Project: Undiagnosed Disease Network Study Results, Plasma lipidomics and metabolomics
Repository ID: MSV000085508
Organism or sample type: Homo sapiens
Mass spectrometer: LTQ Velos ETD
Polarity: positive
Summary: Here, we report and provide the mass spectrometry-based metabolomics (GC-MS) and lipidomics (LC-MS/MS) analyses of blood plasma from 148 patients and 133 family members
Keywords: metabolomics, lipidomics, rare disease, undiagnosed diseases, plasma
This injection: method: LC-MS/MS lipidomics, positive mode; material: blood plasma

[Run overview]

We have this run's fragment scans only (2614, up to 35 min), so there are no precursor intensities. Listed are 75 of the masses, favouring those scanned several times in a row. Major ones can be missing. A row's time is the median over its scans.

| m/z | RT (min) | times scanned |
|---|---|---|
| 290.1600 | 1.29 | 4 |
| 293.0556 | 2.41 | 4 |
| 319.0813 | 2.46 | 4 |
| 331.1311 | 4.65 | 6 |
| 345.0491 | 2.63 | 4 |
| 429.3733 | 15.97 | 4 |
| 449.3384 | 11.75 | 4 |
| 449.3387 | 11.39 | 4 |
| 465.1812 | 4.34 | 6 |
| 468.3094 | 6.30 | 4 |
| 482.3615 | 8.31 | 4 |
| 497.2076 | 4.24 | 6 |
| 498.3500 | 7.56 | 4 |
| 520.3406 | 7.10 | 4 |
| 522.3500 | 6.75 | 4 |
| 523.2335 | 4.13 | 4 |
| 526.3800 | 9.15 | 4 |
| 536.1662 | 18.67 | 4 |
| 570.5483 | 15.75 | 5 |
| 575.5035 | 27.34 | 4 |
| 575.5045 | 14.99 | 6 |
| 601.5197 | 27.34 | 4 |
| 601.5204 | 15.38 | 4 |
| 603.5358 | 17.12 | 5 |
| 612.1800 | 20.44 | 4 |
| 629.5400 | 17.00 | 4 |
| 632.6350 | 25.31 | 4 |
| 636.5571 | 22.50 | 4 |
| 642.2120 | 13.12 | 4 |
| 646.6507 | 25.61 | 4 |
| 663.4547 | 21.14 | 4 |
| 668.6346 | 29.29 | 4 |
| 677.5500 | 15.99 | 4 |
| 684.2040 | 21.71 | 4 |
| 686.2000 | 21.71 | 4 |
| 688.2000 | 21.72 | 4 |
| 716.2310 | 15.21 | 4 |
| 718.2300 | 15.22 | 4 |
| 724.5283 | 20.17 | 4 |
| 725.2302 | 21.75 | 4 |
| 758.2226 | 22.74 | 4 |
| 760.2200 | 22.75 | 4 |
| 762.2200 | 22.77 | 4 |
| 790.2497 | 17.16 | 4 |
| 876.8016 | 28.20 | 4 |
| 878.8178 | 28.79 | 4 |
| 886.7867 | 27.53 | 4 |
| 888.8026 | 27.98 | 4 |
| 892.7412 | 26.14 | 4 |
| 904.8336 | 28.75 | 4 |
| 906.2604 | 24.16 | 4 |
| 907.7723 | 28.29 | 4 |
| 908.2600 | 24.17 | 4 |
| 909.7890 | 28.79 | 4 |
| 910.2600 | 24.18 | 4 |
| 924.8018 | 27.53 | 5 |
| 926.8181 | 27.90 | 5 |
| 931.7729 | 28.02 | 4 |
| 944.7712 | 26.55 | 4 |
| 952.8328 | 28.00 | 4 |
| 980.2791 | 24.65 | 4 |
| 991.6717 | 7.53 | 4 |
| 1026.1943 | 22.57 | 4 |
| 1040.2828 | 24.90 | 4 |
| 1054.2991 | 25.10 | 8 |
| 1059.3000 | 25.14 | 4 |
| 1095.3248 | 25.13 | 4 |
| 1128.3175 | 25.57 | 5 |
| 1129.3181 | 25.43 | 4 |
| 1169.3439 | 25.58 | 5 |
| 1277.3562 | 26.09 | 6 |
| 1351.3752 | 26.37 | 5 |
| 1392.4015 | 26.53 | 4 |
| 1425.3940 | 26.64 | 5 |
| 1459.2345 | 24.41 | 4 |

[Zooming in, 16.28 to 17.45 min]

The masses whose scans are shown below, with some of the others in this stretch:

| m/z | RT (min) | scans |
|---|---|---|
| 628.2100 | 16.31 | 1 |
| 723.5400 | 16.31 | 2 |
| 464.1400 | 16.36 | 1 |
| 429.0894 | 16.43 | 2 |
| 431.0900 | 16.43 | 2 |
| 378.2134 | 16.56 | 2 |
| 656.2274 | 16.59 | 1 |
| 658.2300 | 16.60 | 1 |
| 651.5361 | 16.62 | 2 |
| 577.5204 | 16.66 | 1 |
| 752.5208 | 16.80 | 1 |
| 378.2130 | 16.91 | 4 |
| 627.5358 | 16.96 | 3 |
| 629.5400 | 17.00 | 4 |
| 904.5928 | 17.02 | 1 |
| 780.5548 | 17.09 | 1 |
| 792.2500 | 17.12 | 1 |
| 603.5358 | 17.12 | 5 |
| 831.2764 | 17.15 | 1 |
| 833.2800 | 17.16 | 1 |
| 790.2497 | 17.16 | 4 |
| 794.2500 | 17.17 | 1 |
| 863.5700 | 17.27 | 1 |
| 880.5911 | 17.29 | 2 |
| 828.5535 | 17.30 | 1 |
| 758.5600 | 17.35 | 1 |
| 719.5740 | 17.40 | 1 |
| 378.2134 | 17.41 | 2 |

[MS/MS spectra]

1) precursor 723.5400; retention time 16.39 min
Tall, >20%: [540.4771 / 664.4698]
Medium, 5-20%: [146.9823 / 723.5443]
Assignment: Tentatively the lipid SM 34:2;O2 (C39H77N2O6P, [M+Na]+). Estimated probability 0.55.
Peaks: 146.9823: C2H5NaO4P+ | 664.4698: C36H68NNaO6P+ (C3H9N lost) | 723.5443: C39H77N2NaO6P+ (precursor)

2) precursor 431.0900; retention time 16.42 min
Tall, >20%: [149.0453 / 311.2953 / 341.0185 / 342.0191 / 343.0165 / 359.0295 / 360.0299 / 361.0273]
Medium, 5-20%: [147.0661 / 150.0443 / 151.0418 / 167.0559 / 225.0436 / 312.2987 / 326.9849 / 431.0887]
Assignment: Likely metal adduct ion. Estimated probability 0.54.

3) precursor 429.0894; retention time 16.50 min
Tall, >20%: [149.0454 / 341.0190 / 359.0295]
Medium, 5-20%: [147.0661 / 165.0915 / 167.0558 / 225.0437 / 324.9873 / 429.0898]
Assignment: Likely siloxane background ion. Estimated probability 0.95.

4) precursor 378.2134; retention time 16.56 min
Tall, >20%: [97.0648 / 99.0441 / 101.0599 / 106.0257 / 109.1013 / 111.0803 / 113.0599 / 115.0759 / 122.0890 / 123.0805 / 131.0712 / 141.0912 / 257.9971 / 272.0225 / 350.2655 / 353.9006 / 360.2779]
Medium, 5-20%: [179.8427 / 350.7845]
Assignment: Best ion formula, uncertain: C17H32NO8+. The call may need more than this one scan. Estimated probability 0.53.
Peaks: 97.0648: C6H9O+ | 99.0441: C5H7O2+ | 101.0599: C5H9O2+ | 109.1013: C8H13+ | 111.0803: C7H11O+ | 113.0599: C6H9O2+ | 115.0759: C6H11O2+ | 123.0805: C8H11O+ | 131.0712: C6H11O3+ | 141.0912: C8H13O2+

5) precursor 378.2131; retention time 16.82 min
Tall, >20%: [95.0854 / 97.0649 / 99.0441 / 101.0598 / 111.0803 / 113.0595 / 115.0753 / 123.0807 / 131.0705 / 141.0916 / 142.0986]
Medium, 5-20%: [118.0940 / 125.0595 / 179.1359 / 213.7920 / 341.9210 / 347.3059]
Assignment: Best ion formula, uncertain: C17H32NO8+. The call may need more than this one scan. Estimated probability 0.60.
Peaks: 95.0854: C7H11+ | 97.0649: C6H9O+ | 99.0441: C5H7O2+ | 101.0598: C5H9O2+ | 111.0803: C7H11O+ | 113.0595: C6H9O2+ | 115.0753: C6H11O2+ | 123.0807: C8H11O+ | 125.0595: C7H9O2+ | 131.0705: C6H11O3+ | 141.0916: C8H13O2+

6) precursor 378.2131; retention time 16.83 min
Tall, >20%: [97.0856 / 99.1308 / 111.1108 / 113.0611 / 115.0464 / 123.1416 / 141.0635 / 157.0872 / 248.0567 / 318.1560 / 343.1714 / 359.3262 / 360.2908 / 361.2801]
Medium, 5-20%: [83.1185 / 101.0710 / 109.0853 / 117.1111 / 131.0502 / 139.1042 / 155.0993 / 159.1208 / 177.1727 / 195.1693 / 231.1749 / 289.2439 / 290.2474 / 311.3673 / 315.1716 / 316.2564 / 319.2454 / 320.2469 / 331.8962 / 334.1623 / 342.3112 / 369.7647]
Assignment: By mass alone: 157.0872 C8H13O3+, 101.0710 C4H9N2O+.

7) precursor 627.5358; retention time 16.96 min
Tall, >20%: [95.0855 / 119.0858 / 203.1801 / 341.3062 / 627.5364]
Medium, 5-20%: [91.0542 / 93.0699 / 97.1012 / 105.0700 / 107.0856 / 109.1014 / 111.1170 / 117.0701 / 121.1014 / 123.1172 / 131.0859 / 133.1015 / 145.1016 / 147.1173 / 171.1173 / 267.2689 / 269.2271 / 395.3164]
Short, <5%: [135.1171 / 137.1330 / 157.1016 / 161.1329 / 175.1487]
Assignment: Best ion formula, uncertain: C41H71O4+.
Peaks: 91.0542: C7H7+ | 93.0699: C7H9+ | 95.0855: C7H11+ | 97.1012: C7H13+ | 105.0700: C8H9+ | 107.0856: C8H11+ | 109.1014: C8H13+ | 111.1170: C8H15+ | 117.0701: C9H9+ | 119.0858: C9H11+ | 121.1014: C9H13+ | 123.1172: C9H15+ | 131.0859: C10H11+ | 133.1015: C10H13+ | 135.1171: C10H15+ | 137.1330: C10H17+ | 145.1016: C11H13+ | 147.1173: C11H15+ | 157.1016: C12H13+ | 161.1329: C12H17+ | 171.1173: C13H15+ | 175.1487: C13H19+ | 203.1801: C15H23+ | 267.2689: C18H35O+ | 269.2271: C20H29+ | 341.3062: C21H41O3+ | 395.3164: C24H43O4+ | 627.5364: C41H71O4+ (precursor)

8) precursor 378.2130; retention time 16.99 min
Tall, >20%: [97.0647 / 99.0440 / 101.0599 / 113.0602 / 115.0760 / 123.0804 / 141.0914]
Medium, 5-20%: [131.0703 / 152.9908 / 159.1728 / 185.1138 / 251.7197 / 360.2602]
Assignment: Best ion formula, uncertain: C17H32NO8+. The call may need more than this one scan. Estimated probability 0.67.
Peaks: 97.0647: C6H9O+ | 99.0440: C5H7O2+ | 101.0599: C5H9O2+ | 113.0602: C6H9O2+ | 115.0760: C6H11O2+ | 123.0804: C8H11O+ | 131.0703: C6H11O3+ | 141.0914: C8H13O2+

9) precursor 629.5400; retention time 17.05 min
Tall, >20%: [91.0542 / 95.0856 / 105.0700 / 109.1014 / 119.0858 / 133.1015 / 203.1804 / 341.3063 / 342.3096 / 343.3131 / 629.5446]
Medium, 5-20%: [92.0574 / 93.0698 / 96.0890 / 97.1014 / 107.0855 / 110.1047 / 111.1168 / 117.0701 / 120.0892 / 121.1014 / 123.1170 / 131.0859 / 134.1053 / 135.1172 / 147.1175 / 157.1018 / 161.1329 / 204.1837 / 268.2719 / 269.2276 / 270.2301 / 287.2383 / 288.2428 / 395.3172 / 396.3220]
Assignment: By mass alone: 161.1329 C12H17+, 157.1018 C12H13+, 147.1175 C11H15+, 135.1172 C10H15+, 133.1015 C10H13+, 131.0859 C10H11+, 123.1170 C9H15+, 121.1014 C9H13+, 119.0858 C9H11+, 117.0701 C9H9+, 111.1168 C8H15+, 109.1014 C8H13+, 107.0855 C8H11+, 105.0700 C8H9+, 97.1014 C7H13+, 95.0856 C7H11+, 93.0698 C7H9+, 91.0542 C7H7+.

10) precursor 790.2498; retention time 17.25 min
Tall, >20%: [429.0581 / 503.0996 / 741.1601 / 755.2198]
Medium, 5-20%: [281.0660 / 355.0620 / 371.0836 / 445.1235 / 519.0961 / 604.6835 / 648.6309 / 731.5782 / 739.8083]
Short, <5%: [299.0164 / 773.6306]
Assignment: Likely siloxane background ion. This scan alone may not settle the call. Estimated probability 0.93.

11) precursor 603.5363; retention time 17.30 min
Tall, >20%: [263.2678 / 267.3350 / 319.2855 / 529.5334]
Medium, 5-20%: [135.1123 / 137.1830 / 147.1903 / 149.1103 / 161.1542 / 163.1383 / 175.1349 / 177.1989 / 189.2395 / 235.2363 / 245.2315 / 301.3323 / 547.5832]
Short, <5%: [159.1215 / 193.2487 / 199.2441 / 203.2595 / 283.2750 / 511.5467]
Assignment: Best ion formula, uncertain: C39H71O4+.

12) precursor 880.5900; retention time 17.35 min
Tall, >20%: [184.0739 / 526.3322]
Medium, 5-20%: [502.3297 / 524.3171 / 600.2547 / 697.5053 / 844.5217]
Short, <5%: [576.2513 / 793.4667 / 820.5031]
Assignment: Best ion formula, uncertain: C45H87NO13P+. This scan alone may not settle the call. Estimated probability 0.75.
Peaks: 184.0739: C5H15NO4P+ | 502.3297: C26H49NO6P+

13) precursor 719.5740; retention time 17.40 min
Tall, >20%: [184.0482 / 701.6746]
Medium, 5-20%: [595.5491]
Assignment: Likely the lipid SM 34:1;O3 (C39H79N2O7P, [M+H]+). This scan alone may not settle the call. Estimated probability 0.70.
Peaks: 184.0482: C7H8N2O4+•

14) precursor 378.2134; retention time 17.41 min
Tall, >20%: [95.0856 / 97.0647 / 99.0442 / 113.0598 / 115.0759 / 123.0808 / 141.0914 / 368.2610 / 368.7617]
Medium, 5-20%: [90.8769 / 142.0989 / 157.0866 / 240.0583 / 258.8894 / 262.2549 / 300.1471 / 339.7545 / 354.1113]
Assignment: By mass alone: 157.0866 C8H13O3+, 115.0759 C6H11O2+, 95.0856 C7H11+.

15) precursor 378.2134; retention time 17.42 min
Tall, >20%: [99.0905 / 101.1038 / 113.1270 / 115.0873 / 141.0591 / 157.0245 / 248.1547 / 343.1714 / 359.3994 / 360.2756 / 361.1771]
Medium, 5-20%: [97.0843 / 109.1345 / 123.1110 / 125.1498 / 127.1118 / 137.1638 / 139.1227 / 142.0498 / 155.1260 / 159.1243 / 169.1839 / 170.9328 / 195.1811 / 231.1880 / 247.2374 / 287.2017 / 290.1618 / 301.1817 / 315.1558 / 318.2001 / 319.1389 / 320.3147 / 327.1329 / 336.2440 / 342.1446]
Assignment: By mass alone: 159.1243 C6H15N4O+, 142.0498 C6H8NO3+, 139.1227 C8H15N2+, 115.0873 C5H11N2O+.

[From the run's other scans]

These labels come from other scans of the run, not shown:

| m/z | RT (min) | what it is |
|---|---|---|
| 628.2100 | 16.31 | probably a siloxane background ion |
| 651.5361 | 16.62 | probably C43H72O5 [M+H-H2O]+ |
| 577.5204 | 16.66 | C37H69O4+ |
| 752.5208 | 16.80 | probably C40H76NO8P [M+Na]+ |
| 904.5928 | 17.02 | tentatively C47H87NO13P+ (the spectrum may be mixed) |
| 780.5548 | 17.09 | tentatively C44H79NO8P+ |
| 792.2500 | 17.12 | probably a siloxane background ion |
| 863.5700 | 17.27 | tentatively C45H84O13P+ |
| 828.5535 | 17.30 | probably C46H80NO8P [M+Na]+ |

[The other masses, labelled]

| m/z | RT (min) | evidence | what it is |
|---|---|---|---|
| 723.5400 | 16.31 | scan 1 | tentatively SM 34:2;O2, C39H77N2O6P [M+Na]+ |
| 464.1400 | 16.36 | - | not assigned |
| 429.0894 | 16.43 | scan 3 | probably a siloxane background ion |
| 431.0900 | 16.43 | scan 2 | probably a metal adduct ion |
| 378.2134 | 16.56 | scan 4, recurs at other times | tentatively C17H32NO8+ (perhaps background, or a peak's tail) |
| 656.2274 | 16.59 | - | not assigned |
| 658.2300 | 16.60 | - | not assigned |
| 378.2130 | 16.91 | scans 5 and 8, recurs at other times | tentatively C17H32NO8+ (perhaps background, or a peak's tail) |
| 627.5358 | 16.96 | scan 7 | tentatively C41H71O4+ |
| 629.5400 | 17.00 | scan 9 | not assigned |
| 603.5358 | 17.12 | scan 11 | tentatively C39H71O4+ |
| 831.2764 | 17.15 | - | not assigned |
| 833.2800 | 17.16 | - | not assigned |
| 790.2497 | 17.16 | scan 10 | probably a siloxane background ion |
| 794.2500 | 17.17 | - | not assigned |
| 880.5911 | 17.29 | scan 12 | tentatively C45H87NO13P+ |
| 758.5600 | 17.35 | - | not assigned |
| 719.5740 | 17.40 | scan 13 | likely SM 34:1;O3, C39H79N2O7P [M+H]+ |
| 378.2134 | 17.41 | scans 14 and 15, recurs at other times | not assigned (perhaps background, or a peak's tail) |